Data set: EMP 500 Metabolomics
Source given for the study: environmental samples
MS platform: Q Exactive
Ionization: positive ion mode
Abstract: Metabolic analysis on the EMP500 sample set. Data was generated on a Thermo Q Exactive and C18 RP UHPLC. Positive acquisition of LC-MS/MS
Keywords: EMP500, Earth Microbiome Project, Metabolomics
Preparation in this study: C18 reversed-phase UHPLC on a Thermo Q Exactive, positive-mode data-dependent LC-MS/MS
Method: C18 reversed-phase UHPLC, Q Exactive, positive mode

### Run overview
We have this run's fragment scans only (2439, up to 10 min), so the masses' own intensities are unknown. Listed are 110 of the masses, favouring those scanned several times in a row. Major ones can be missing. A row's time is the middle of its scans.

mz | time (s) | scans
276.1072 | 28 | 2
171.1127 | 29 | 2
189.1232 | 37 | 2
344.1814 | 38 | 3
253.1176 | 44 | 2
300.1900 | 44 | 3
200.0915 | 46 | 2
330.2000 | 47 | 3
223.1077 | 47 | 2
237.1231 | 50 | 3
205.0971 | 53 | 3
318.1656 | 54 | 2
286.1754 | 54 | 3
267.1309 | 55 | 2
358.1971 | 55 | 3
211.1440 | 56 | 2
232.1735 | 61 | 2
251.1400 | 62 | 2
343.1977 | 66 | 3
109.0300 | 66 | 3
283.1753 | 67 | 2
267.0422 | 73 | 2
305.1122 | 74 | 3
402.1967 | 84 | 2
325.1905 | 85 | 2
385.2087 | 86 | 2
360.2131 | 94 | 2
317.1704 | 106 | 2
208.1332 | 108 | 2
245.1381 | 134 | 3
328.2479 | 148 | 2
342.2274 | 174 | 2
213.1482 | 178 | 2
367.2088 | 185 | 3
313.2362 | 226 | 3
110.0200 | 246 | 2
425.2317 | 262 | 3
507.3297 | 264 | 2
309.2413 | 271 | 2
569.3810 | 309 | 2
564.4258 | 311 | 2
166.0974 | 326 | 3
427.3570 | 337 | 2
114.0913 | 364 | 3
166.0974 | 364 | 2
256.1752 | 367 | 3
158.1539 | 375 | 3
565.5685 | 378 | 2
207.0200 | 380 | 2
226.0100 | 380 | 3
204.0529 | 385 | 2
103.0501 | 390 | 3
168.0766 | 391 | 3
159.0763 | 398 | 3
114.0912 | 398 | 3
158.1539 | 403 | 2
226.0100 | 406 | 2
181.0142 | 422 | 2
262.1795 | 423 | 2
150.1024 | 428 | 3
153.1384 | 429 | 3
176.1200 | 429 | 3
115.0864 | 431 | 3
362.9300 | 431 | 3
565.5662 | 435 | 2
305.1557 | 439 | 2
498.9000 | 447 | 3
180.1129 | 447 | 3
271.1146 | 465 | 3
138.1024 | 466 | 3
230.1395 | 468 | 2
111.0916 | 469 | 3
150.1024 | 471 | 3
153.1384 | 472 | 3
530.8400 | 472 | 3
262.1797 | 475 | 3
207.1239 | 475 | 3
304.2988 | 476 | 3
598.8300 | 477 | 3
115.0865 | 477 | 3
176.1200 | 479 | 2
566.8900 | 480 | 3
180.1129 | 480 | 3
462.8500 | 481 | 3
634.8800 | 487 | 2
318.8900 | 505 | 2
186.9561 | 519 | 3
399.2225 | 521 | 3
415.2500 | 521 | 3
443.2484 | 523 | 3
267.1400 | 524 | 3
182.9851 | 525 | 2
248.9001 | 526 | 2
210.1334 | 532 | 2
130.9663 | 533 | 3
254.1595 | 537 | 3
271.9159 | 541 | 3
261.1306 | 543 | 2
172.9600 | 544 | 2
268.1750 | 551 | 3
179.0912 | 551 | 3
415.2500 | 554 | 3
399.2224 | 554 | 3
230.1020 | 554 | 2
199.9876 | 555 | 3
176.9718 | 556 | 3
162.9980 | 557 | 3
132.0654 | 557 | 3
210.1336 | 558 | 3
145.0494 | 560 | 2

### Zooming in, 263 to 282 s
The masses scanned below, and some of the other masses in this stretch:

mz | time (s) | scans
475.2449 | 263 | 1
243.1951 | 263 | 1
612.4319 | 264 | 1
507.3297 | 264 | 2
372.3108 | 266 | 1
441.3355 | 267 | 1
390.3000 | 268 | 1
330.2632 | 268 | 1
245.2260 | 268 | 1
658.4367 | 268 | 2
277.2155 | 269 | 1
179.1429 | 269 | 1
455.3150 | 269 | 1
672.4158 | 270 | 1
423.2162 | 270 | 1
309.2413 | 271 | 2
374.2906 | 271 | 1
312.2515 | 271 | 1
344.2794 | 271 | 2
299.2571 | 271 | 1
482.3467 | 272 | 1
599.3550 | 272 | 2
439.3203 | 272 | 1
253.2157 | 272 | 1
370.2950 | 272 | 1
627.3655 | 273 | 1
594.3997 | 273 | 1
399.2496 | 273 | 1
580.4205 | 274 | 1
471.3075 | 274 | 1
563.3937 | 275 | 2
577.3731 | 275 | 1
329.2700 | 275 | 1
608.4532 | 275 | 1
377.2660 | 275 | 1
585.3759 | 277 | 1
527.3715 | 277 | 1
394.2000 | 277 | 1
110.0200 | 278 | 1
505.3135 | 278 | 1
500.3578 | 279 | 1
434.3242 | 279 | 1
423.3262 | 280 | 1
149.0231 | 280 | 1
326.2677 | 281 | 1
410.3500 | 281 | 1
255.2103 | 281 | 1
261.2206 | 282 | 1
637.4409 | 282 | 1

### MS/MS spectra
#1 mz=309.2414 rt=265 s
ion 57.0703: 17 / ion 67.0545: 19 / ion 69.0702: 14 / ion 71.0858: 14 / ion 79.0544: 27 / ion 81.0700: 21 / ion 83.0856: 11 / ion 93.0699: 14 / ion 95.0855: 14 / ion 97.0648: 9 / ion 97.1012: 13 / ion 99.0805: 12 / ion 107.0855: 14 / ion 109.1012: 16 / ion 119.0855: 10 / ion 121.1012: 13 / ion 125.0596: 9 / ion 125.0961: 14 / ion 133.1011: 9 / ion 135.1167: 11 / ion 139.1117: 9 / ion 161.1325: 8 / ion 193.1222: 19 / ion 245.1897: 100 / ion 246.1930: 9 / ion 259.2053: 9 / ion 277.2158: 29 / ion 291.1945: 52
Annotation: Composition C19H33O3+; not identified further. (p = 1.00).
Assigned peaks:
- 57.0703 C4H9+
- 67.0545 C5H7+
- 69.0702 C5H9+
- 71.0858 C5H11+
- 79.0544 C6H7+
- 81.0700 C6H9+
- 83.0856 C6H11+
- 93.0699 C7H9+
- 95.0855 C7H11+
- 97.0648 C6H9O+
- 97.1012 C7H13+
- 99.0805 C6H11O+
- 107.0855 C8H11+
- 109.1012 C8H13+
- 119.0855 C9H11+
- 121.1012 C9H13+
- 125.0596 C7H9O2+
- 125.0961 C8H13O+
- 133.1011 C10H13+
- 135.1167 C10H15+
- 139.1117 C9H15O+
- 161.1325 C12H17+
- 193.1222 C12H17O2+
- 245.1897 C17H25O+
- 259.2053 C18H27O+
- 277.2158 C18H29O2+ (CH4O lost)

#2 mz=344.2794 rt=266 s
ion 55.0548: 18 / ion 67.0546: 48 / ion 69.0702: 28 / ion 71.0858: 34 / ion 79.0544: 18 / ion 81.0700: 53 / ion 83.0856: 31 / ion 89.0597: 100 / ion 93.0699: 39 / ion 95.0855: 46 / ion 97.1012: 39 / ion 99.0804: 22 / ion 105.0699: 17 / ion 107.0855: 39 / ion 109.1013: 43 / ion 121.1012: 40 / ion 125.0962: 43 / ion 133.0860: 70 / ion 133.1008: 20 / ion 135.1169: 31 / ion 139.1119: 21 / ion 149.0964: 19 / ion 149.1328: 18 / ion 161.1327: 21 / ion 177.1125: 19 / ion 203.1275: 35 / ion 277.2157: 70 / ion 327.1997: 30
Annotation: C19H38NO4+; most likely C19H34O4 as [M+NH4]+. No structure assigned. (p = 0.89).
Assigned peaks:
- 55.0548 C4H7+
- 67.0546 C5H7+
- 69.0702 C5H9+
- 71.0858 C5H11+
- 79.0544 C6H7+
- 81.0700 C6H9+
- 83.0856 C6H11+
- 93.0699 C7H9+
- 95.0855 C7H11+
- 97.1012 C7H13+
- 99.0804 C6H11O+
- 105.0699 C8H9+
- 107.0855 C8H11+
- 109.1013 C8H13+
- 121.1012 C9H13+
- 125.0962 C8H13O+
- 133.1008 C10H13+
- 135.1169 C10H15+
- 139.1119 C9H15O+
- 149.0964 C10H13O+
- 149.1328 C11H17+
- 161.1327 C12H17+
- 203.1275 C10H19O4+
- 277.2157 C18H29O2+

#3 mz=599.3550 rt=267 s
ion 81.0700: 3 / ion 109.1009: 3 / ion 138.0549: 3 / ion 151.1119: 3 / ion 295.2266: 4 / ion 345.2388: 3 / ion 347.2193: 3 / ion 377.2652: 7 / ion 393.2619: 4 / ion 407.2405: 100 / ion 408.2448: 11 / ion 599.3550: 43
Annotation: Tentative composition C33H52NaO8+. (p = 0.70).
Assigned peaks:
- 295.2266 C18H31O3+
- 377.2652 C21H38NaO4+
- 599.3550 precursor

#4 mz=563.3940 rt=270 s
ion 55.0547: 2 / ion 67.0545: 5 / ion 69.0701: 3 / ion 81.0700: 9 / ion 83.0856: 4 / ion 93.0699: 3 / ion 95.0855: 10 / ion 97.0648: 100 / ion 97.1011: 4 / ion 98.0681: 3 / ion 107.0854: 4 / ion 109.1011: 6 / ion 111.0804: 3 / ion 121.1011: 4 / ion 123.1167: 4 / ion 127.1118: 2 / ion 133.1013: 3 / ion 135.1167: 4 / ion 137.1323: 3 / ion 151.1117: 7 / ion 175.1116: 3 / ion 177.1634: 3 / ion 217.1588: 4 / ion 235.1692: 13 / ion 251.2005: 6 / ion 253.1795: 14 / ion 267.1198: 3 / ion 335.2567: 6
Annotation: Tentative composition C33H55O7+. (p = 0.66).
Assigned peaks:
- 67.0545 C5H7+
- 81.0700 C6H9+
- 83.0856 C6H11+
- 95.0855 C7H11+
- 97.0648 C6H9O+
- 109.1011 C8H13+
- 121.1011 C9H13+
- 135.1167 C10H15+
- 151.1117 C10H15O+
- 235.1692 C15H23O2+
- 251.2005 C16H27O2+
- 253.1795 C15H25O3+
- 335.2567 C21H35O3+

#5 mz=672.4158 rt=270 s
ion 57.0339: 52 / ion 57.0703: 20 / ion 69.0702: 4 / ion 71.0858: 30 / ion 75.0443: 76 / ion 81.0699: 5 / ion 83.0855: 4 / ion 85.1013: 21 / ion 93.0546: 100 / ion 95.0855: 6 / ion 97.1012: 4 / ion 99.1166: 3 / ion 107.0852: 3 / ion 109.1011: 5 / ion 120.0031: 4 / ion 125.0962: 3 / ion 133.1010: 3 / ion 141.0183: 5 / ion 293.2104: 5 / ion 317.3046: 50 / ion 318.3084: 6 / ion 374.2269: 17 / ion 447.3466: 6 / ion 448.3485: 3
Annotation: Tentative composition C31H62NO14+. (p = 0.59).
Assigned peaks:
- 57.0339 C3H5O+
- 57.0703 C4H9+
- 71.0858 C5H11+
- 75.0443 C3H7O2+
- 81.0699 C6H9+
- 85.1013 C6H13+
- 93.0546 C3H9O3+
- 95.0855 C7H11+
- 109.1011 C8H13+
- 141.0183 C6H5O4+
- 293.2104 C18H29O3+
- 317.3046 C19H41O3+
- 447.3466 C28H47O4+

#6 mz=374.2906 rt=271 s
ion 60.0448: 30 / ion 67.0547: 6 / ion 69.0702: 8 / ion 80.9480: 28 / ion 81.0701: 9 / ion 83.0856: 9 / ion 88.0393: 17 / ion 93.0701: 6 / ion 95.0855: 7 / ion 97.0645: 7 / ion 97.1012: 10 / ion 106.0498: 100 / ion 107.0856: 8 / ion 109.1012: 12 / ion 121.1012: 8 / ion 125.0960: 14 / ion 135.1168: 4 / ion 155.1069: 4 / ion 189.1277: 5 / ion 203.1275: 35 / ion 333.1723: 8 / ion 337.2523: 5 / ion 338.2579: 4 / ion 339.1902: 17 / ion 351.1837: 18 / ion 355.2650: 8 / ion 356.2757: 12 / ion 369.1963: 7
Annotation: C20H40NO5+; most likely C20H39NO5 as [M+H]+. No structure assigned. (p = 0.93).
Structure candidates for C20H39NO5 [M+H]+, most likely first:
- CCCCCCCCCCCCCCC(O)CC(=O)NC(CO)C(=O)O (in silico), p=0.13
- something else, p=0.87
Assigned peaks:
- 60.0448 C2H6NO+
- 67.0547 C5H7+
- 69.0702 C5H9+
- 81.0701 C6H9+
- 83.0856 C6H11+
- 88.0393 C3H6NO2+
- 93.0701 C7H9+
- 95.0855 C7H11+
- 97.0645 C6H9O+
- 97.1012 C7H13+
- 106.0498 C3H8NO3+
- 107.0856 C8H11+
- 109.1012 C8H13+
- 121.1012 C9H13+
- 125.0960 C8H13O+
- 135.1168 C10H15+
- 155.1069 C9H15O2+
- 189.1277 C13H17O+
- 203.1275 C10H19O4+

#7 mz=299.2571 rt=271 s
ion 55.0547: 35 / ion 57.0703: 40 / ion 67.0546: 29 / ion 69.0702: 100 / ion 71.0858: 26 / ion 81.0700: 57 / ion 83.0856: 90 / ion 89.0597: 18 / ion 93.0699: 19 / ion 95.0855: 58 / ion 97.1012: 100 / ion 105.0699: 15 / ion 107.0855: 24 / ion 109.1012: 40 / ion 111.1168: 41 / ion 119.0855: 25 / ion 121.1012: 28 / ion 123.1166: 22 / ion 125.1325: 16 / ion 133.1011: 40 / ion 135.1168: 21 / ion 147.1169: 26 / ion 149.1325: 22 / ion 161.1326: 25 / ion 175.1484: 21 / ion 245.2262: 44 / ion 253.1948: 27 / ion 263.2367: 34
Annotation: Composition C18H35O3+; not identified further. (p = 1.00).
Assigned peaks:
- 55.0547 C4H7+
- 57.0703 C4H9+
- 67.0546 C5H7+
- 69.0702 C5H9+
- 71.0858 C5H11+
- 81.0700 C6H9+
- 83.0856 C6H11+
- 93.0699 C7H9+
- 95.0855 C7H11+
- 97.1012 C7H13+
- 105.0699 C8H9+
- 107.0855 C8H11+
- 109.1012 C8H13+
- 111.1168 C8H15+
- 119.0855 C9H11+
- 121.1012 C9H13+
- 123.1166 C9H15+
- 125.1325 C9H17+
- 133.1011 C10H13+
- 135.1168 C10H15+
- 147.1169 C11H15+
- 149.1325 C11H17+
- 161.1326 C12H17+
- 245.2262 C18H29+ (3 H2O lost)
- 263.2367 C18H31O+ (2 H2O lost)

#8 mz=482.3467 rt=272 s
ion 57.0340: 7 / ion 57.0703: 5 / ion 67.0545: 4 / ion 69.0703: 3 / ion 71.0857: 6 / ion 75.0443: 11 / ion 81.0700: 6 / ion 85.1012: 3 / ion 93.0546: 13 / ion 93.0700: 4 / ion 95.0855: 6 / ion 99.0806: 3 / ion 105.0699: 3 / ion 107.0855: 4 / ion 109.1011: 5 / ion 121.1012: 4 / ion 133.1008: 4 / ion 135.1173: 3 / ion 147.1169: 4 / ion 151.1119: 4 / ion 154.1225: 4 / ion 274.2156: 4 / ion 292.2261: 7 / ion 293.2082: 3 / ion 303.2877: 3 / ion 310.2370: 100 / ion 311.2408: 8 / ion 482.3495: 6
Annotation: Tentative composition C27H48NO6+. This scan alone may not settle the call. (p = 0.75).
Assigned peaks:
- 57.0340 C3H5O+
- 57.0703 C4H9+
- 71.0857 C5H11+
- 75.0443 C3H7O2+
- 81.0700 C6H9+
- 93.0546 C3H9O3+
- 95.0855 C7H11+
- 109.1011 C8H13+
- 154.1225 C9H16NO+
- 292.2261 C18H30NO2+
- 310.2370 C18H32NO3+
- 482.3495 precursor

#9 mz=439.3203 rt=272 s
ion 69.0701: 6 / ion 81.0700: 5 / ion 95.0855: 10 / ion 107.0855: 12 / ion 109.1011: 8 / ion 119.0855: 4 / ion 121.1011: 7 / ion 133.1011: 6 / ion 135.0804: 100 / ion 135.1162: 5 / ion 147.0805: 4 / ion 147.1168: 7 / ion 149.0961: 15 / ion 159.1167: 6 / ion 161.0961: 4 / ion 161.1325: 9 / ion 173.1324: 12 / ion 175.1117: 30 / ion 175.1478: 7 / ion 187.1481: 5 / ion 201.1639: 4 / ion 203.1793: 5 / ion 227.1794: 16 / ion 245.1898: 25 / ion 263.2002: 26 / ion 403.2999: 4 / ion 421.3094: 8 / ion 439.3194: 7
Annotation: Composition C29H43O3+; not identified further. (p = 1.00).
Assigned peaks:
- 69.0701 C5H9+
- 81.0700 C6H9+
- 95.0855 C7H11+
- 107.0855 C8H11+
- 109.1011 C8H13+
- 119.0855 C9H11+
- 121.1011 C9H13+
- 133.1011 C10H13+
- 135.0804 C9H11O+
- 135.1162 C10H15+
- 147.0805 C10H11O+
- 147.1168 C11H15+
- 149.0961 C10H13O+
- 159.1167 C12H15+
- 161.0961 C11H13O+
- 161.1325 C12H17+
- 173.1324 C13H17+
- 175.1117 C12H15O+
- 175.1478 C13H19+
- 187.1481 C14H19+
- 201.1639 C15H21+
- 203.1793 C15H23+
- 227.1794 C17H23+
- 245.1898 C17H25O+
- 263.2002 C17H27O2+
- 403.2999 C29H39O+ (2 H2O lost)
- 421.3094 C29H41O2+ (H2O lost)
- 439.3194 precursor

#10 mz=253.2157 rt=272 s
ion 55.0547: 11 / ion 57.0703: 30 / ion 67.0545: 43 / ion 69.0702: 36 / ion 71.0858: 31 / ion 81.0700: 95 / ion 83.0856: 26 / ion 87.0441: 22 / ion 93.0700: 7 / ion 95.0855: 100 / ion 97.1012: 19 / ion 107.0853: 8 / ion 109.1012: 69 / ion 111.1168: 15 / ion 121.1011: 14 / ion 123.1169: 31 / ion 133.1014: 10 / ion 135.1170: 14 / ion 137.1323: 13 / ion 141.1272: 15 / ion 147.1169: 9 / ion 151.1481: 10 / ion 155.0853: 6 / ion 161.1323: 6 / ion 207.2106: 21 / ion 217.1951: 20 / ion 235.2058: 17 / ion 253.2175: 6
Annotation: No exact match. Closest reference: 8-hydroxy-8-(3-octyloxiran-2-yl)octanoic acid, CCCCCCCCC1OC1C(O)CCCCCCC(=O)O ([M+H-2H2O]+ 279.2319), shifted by -26.0157 (-C2H2). Ion formula C16H29O2+. The link is tentative.
Assigned peaks:
- 55.0547 C4H7+
- 57.0703 C4H9+
- 67.0545 C5H7+
- 69.0702 C5H9+
- 71.0858 C5H11+
- 81.0700 C6H9+
- 83.0856 C6H11+
- 93.0700 C7H9+
- 95.0855 C7H11+
- 97.1012 C7H13+
- 107.0853 C8H11+
- 109.1012 C8H13+
- 111.1168 C8H15+
- 121.1011 C9H13+
- 123.1169 C9H15+
- 133.1014 C10H13+
- 135.1170 C10H15+
- 137.1323 C10H17+
- 141.1272 C9H17O+
- 151.1481 C11H19+
- 207.2106 C15H27+ (CH2O2 lost)
- 217.1951 C16H25+ (2 H2O lost)
- 235.2058 C16H27O+ (H2O lost)
- 253.2175 precursor

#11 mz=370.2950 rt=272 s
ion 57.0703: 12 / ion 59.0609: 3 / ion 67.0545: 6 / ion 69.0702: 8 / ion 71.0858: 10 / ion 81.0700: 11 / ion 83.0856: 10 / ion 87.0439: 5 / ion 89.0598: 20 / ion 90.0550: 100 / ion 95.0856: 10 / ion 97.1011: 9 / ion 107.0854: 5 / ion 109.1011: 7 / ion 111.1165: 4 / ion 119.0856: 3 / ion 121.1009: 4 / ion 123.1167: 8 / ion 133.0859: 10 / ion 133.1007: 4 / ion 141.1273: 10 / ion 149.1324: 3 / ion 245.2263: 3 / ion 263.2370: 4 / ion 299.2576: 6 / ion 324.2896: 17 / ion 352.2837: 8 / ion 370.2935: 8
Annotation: Composition C21H40NO4+; not identified further. (p = 1.00).
Assigned peaks:
- 57.0703 C4H9+
- 67.0545 C5H7+
- 69.0702 C5H9+
- 71.0858 C5H11+
- 81.0700 C6H9+
- 83.0856 C6H11+
- 87.0439 C4H7O2+
- 90.0550 C3H8NO2+
- 95.0856 C7H11+
- 97.1011 C7H13+
- 107.0854 C8H11+
- 109.1011 C8H13+
- 111.1165 C8H15+
- 123.1167 C9H15+
- 141.1273 C9H17O+
- 299.2576 C18H35O3+ (C3H5NO lost)
- 324.2896 C20H38NO2+ (CH2O2 lost)
- 352.2837 C21H38NO3+ (H2O lost)
- 370.2935 precursor

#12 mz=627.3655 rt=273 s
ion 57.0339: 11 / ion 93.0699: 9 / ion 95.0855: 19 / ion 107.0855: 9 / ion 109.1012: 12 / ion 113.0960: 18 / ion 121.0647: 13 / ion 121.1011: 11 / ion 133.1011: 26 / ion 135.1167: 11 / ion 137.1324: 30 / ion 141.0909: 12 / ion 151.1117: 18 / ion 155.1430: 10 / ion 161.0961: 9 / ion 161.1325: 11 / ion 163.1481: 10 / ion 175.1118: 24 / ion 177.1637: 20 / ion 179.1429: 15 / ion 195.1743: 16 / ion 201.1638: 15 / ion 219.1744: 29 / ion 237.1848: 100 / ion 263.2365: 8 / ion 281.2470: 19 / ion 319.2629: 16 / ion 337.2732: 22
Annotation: Low-mass fragments fit 163.1481 C12H19+, 161.1325 C12H17+, 137.1324 C10H17+, 135.1167 C10H15+, 133.1011 C10H13+, 121.1011 C9H13+, 109.1012 C8H13+, 107.0855 C8H11+, 95.0855 C7H11+, 93.0699 C7H9+, 57.0339 C3H5O+. Candidate ion formulas, none certain: C40H51O6+ 0.20.

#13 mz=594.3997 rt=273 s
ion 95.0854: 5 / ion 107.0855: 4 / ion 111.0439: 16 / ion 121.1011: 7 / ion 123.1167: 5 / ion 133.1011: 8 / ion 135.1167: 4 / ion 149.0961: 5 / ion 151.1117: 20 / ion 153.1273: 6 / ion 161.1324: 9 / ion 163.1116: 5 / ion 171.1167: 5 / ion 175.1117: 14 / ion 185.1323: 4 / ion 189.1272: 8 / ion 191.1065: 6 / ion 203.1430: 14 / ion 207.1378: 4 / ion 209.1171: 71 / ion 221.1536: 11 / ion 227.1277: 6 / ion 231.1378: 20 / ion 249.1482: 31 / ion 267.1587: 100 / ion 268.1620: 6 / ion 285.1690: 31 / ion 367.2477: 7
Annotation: C33H56NO8+; most likely C33H52O8 as [M+NH4]+. No structure assigned. (p = 0.76).
Structure candidates for C33H55NO8 [M+H]+, most likely first:
- Discodermolide, C=CC=CC(C)C(OC(N)=O)C(C)C(O)C(C)CC(C)=CC(C)C(O)C(C)C=CC(O)CC1OC(=O)C(C)C(O)C1C, p=0.10
- something else, p=0.90
Assigned peaks:
- 95.0854 C7H11+
- 107.0855 C8H11+
- 111.0439 C6H7O2+
- 121.1011 C9H13+
- 123.1167 C9H15+
- 133.1011 C10H13+
- 135.1167 C10H15+
- 149.0961 C10H13O+
- 151.1117 C10H15O+
- 153.1273 C10H17O+
- 161.1324 C12H17+
- 163.1116 C11H15O+
- 171.1167 C13H15+
- 175.1117 C12H15O+
- 185.1323 C14H17+
- 189.1272 C13H17O+
- 191.1065 C12H15O2+
- 203.1430 C14H19O+
- 207.1378 C13H19O2+
- 209.1171 C12H17O3+
- 221.1536 C14H21O2+
- 227.1277 C12H19O4+
- 231.1378 C15H19O2+
- 249.1482 C15H21O3+
- 267.1587 C15H23O4+
- 285.1690 C15H25O5+
- 367.2477 C21H35O5+

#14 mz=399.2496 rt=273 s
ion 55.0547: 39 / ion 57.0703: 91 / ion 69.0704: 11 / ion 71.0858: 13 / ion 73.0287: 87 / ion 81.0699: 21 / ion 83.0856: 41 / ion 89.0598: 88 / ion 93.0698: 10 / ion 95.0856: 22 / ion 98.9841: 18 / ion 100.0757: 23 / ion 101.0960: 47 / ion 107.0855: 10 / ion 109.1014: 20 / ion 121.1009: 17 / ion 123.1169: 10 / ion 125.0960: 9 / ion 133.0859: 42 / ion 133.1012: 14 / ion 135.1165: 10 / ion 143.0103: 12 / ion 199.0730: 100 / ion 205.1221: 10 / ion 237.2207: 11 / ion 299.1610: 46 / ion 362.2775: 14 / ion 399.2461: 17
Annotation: Likely Tri(butoxyethyl)phosphate, CCCCOCCOP(=O)(OCCOCCCC)OCCOCCCC (C18H39O7P, [M+H]+). (p = 0.83).
Structure candidates for C18H39O7P [M+H]+, most likely first:
- Tri(butoxyethyl)phosphate, CCCCOCCOP(=O)(OCCOCCCC)OCCOCCCC, p=0.83
- something else, p=0.17
Assigned peaks:
- 55.0547 C4H7+
- 57.0703 C4H9+ (piece *CCCC)
- 69.0704 C5H9+
- 71.0858 C5H11+
- 73.0287 C3H5O2+
- 81.0699 C6H9+
- 83.0856 C6H11+
- 89.0598 C4H9O2+
- 93.0698 C7H9+
- 95.0856 C7H11+
- 98.9841 H4O4P+
- 101.0960 C6H13O+ (piece *CCOCCCC)
- 107.0855 C8H11+
- 109.1014 C8H13+
- 121.1009 C9H13+
- 123.1169 C9H15+
- 125.0960 C8H13O+
- 133.0859 C6H13O3+
- 133.1012 C10H13+
- 135.1165 C10H15+
- 143.0103 C2H8O5P+
- 199.0730 C6H16O5P+
- 205.1221 C13H17O2+
- 237.2207 C16H29O+
- 299.1610 C12H28O6P+ (piece *OP(=O)(OCCOCCCC)OCCOCCCC)
- 399.2461 precursor

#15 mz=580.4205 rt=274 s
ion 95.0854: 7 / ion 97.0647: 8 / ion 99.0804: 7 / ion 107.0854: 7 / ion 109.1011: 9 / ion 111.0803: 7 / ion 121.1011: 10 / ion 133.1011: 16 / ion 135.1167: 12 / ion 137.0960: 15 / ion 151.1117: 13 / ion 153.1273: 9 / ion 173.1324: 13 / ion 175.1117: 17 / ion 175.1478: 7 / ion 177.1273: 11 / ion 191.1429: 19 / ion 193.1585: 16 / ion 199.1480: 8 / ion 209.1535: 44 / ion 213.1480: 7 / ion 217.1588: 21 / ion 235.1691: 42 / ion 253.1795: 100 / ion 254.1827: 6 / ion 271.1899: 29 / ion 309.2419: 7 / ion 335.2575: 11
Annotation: Tentative composition C33H58NO7+. (p = 0.90).
Assigned peaks:
- 95.0854 C7H11+
- 97.0647 C6H9O+
- 99.0804 C6H11O+
- 107.0854 C8H11+
- 109.1011 C8H13+
- 111.0803 C7H11O+
- 121.1011 C9H13+
- 133.1011 C10H13+
- 135.1167 C10H15+
- 137.0960 C9H13O+
- 151.1117 C10H15O+
- 153.1273 C10H17O+
- 173.1324 C13H17+
- 175.1117 C12H15O+
- 175.1478 C13H19+
- 177.1273 C12H17O+
- 191.1429 C13H19O+
- 193.1585 C13H21O+
- 199.1480 C15H19+
- 209.1535 C13H21O2+
- 213.1480 C12H21O3+
- 217.1588 C15H21O+
- 235.1691 C15H23O2+
- 253.1795 C15H25O3+
- 271.1899 C15H27O4+
- 309.2419 C19H33O3+
- 335.2575 C21H35O3+

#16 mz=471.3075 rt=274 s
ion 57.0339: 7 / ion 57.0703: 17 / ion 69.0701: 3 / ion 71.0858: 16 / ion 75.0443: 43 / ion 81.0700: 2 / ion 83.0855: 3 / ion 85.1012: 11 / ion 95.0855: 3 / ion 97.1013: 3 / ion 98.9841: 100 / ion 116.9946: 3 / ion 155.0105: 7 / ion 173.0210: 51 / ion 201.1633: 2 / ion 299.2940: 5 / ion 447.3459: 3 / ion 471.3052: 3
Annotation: A weak lead: LPG O-16:0, C22H47O8P, [M+H]+. (p = 0.68).
Assigned peaks:
- 57.0339 C3H5O+
- 57.0703 C4H9+
- 71.0858 C5H11+
- 75.0443 C3H7O2+
- 85.1012 C6H13+
- 98.9841 H4O4P+
- 155.0105 C3H8O5P+
- 173.0210 C3H10O6P+
- 299.2940 C19H39O2+
- 471.3052 precursor

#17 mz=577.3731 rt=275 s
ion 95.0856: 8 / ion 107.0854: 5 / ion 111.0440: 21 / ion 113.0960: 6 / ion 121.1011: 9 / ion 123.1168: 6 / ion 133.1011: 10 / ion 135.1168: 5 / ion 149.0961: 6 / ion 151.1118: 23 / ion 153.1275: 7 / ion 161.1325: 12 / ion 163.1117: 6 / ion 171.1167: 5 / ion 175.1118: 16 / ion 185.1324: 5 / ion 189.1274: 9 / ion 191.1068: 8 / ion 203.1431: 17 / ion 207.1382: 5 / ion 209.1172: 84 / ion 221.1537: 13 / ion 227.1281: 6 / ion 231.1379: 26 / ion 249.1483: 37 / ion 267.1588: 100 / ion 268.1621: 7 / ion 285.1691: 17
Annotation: Comes out with scan 13, and together they fit one molecule, C33H52O8, as [M+NH4]+ there and [M+H]+ here. That would make the ion C33H53O8+.
Assigned peaks:
- 95.0856 C7H11+
- 107.0854 C8H11+
- 111.0440 C6H7O2+
- 113.0960 C7H13O+
- 121.1011 C9H13+
- 123.1168 C9H15+
- 133.1011 C10H13+
- 135.1168 C10H15+
- 149.0961 C10H13O+
- 151.1118 C10H15O+
- 153.1275 C10H17O+
- 161.1325 C12H17+
- 163.1117 C11H15O+
- 171.1167 C13H15+
- 175.1118 C12H15O+
- 185.1324 C14H17+
- 189.1274 C13H17O+
- 191.1068 C12H15O2+
- 203.1431 C14H19O+
- 207.1382 C13H19O2+
- 209.1172 C12H17O3+
- 221.1537 C14H21O2+
- 227.1281 C12H19O4+
- 231.1379 C15H19O2+
- 249.1483 C15H21O3+
- 267.1588 C15H23O4+
- 285.1691 C15H25O5+

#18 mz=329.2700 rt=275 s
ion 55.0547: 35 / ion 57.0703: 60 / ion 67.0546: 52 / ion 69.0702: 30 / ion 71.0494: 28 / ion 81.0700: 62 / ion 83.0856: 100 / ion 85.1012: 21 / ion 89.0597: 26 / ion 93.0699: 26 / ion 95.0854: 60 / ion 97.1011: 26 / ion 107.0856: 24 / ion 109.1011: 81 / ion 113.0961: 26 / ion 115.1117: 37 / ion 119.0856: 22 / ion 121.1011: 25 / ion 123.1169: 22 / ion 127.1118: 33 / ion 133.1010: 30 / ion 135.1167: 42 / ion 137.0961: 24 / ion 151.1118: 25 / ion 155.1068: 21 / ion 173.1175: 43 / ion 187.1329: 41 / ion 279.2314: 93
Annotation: C19H37O4+; most likely C19H36O4 as [M+H]+. No structure assigned. (p = 0.81).
Assigned peaks:
- 55.0547 C4H7+
- 57.0703 C4H9+
- 67.0546 C5H7+
- 69.0702 C5H9+
- 71.0494 C4H7O+
- 81.0700 C6H9+
- 83.0856 C6H11+
- 85.1012 C6H13+
- 93.0699 C7H9+
- 95.0854 C7H11+
- 97.1011 C7H13+
- 107.0856 C8H11+
- 109.1011 C8H13+
- 113.0961 C7H13O+
- 115.1117 C7H15O+
- 119.0856 C9H11+
- 121.1011 C9H13+
- 123.1169 C9H15+
- 127.1118 C8H15O+
- 133.1010 C10H13+
- 135.1167 C10H15+
- 137.0961 C9H13O+
- 151.1118 C10H15O+
- 155.1068 C9H15O2+
- 173.1175 C9H17O3+
- 187.1329 C10H19O3+
- 279.2314 C18H31O2+

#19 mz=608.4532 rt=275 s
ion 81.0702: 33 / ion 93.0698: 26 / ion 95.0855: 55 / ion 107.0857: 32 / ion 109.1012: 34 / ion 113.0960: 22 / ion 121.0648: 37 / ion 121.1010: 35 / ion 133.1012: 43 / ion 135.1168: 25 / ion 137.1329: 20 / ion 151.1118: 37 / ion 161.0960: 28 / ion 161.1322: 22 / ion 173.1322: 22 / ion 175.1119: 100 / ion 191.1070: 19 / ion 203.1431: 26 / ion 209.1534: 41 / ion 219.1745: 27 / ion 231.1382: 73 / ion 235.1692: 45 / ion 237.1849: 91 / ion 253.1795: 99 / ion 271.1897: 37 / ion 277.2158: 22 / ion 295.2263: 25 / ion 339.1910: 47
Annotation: Low-mass fragments fit 173.1322 C13H17+, 161.1322 C12H17+, 137.1329 C10H17+, 135.1168 C10H15+, 133.1012 C10H13+, 121.1010 C9H13+, 109.1012 C8H13+, 107.0857 C8H11+, 95.0855 C7H11+, 93.0698 C7H9+, 81.0702 C6H9+. Candidate ion formulas, none certain: C35H62NO7+ 0.28; C32H66NO7S+ 0.21.

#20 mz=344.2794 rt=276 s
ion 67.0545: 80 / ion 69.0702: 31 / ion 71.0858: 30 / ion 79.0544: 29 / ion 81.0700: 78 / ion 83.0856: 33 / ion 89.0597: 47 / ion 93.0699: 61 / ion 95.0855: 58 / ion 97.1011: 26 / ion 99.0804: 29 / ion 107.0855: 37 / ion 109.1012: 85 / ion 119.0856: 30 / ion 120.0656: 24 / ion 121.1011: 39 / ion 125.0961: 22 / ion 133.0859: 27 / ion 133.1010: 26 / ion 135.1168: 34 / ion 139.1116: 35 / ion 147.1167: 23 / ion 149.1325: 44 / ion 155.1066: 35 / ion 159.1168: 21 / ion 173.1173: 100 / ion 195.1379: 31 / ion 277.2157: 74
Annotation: Composition C19H38NO4+; not identified further. (p = 1.00).
Assigned peaks:
- 67.0545 C5H7+
- 69.0702 C5H9+
- 71.0858 C5H11+
- 79.0544 C6H7+
- 81.0700 C6H9+
- 83.0856 C6H11+
- 93.0699 C7H9+
- 95.0855 C7H11+
- 97.1011 C7H13+
- 99.0804 C6H11O+
- 107.0855 C8H11+
- 109.1012 C8H13+
- 119.0856 C9H11+
- 121.1011 C9H13+
- 125.0961 C8H13O+
- 133.1010 C10H13+
- 135.1168 C10H15+
- 139.1116 C9H15O+
- 147.1167 C11H15+
- 149.1325 C11H17+
- 155.1066 C9H15O2+
- 159.1168 C12H15+
- 173.1173 C9H17O3+
- 277.2157 C18H29O2+

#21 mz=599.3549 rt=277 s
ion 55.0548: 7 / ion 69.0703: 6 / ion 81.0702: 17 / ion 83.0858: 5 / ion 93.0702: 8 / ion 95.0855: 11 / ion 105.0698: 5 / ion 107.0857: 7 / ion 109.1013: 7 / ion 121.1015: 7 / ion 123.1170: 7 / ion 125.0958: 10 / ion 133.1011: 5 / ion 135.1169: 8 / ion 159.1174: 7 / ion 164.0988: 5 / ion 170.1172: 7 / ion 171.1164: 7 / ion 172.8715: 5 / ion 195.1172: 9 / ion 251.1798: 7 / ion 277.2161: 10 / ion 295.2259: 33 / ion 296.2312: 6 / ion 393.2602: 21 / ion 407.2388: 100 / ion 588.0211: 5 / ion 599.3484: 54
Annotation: Elutes with scan 13, and together they fit one molecule, C33H52O8, as [M+NH4]+ there and [M+Na]+ here. Without that clue: Low-mass fragments fit 171.1164 C13H15+, 159.1174 C12H15+, 135.1169 C10H15+, 123.1170 C9H15+, 121.1015 C9H13+, 109.1013 C8H13+, 107.0857 C8H11+, 105.0698 C8H9+, 95.0855 C7H11+, 93.0702 C7H9+, 83.0858 C6H11+, 81.0702 C6H9+, 69.0703 C5H9+, 55.0548 C4H7+.

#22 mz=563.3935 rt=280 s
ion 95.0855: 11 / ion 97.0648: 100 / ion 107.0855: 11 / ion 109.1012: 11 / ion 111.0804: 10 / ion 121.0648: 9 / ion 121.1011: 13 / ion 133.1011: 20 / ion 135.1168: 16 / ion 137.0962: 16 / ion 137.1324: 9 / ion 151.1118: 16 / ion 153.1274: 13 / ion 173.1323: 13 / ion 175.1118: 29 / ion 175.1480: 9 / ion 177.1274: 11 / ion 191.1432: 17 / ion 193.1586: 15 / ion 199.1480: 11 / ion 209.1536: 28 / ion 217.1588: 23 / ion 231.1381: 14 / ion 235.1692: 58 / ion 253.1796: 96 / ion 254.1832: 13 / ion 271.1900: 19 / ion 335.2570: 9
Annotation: Composition C33H55O7+; not identified further. (p = 0.90).
Assigned peaks:
- 95.0855 C7H11+
- 97.0648 C6H9O+
- 107.0855 C8H11+
- 109.1012 C8H13+
- 111.0804 C7H11O+
- 121.0648 C8H9O+
- 121.1011 C9H13+
- 133.1011 C10H13+
- 135.1168 C10H15+
- 137.0962 C9H13O+
- 137.1324 C10H17+
- 151.1118 C10H15O+
- 153.1274 C10H17O+
- 173.1323 C13H17+
- 175.1118 C12H15O+
- 175.1480 C13H19+
- 177.1274 C12H17O+
- 191.1432 C13H19O+
- 193.1586 C13H21O+
- 199.1480 C15H19+
- 209.1536 C13H21O2+
- 217.1588 C15H21O+
- 231.1381 C15H19O2+
- 235.1692 C15H23O2+
- 253.1796 C15H25O3+
- 271.1900 C15H27O4+
- 335.2570 C21H35O3+

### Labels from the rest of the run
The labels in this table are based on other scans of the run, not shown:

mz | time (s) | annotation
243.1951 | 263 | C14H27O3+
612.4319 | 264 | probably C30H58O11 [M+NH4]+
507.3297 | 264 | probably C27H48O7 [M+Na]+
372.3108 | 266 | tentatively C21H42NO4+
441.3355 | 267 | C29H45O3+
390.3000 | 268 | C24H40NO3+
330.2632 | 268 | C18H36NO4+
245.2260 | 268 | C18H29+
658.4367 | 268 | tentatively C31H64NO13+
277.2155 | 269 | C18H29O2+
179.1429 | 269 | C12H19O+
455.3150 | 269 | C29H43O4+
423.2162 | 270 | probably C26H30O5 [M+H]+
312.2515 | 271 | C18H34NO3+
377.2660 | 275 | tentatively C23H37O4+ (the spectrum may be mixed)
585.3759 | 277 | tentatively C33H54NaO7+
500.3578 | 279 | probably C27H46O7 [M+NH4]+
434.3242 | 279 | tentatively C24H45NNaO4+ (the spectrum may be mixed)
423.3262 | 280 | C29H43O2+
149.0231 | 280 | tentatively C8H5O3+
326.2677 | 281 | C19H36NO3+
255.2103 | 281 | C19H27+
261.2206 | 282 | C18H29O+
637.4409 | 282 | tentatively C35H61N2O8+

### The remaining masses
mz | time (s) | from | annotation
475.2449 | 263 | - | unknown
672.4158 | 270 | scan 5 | tentatively C31H62NO14+
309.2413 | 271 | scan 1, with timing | probably [M+H-H2O]+ of the molecule that gives 344.2794 (C19H34O4)
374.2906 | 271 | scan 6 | probably C20H39NO5 [M+H]+
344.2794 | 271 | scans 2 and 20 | probably C19H34O4 [M+NH4]+
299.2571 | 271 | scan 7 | C18H35O3+
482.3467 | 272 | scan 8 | tentatively C27H48NO6+
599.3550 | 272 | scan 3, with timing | probably [M+Na]+ of the molecule that gives 594.3997 (C33H52O8)
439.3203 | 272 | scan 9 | C29H43O3+
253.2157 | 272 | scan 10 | C16H29O2+
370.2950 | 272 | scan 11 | C21H40NO4+
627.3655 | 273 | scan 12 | unknown
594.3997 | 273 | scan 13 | probably C33H52O8 [M+NH4]+
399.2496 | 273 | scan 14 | likely Tri(butoxyethyl)phosphate, C18H39O7P [M+H]+, usually a lab contaminant
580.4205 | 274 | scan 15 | tentatively C33H58NO7+
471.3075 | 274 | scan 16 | tentatively LPG O-16:0, C22H47O8P [M+H]+
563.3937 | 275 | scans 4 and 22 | tentatively C33H55O7+
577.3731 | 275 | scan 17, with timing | probably [M+H]+ of the molecule that gives 594.3997 (C33H52O8)
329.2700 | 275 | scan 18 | probably C19H36O4 [M+H]+
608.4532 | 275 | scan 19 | unknown
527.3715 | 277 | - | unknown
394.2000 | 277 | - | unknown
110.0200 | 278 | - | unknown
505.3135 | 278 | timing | probably [M+Na]+ of the molecule that gives 500.3578 (C27H46O7)
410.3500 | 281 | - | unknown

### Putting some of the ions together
- At 271 s, 2 masses probably come from one molecule, C19H34O4: 344.2794 [M+NH4]+ and 309.2413 [M+H-H2O]+.
- At 273 s, 3 masses probably come from one molecule, C33H52O8: 594.3997 [M+NH4]+, 577.3731 [M+H]+ and 599.3550 [M+Na]+.
- At 279 s, 2 masses probably come from one molecule, C27H46O7: 500.3578 [M+NH4]+ and 505.3135 [M+Na]+.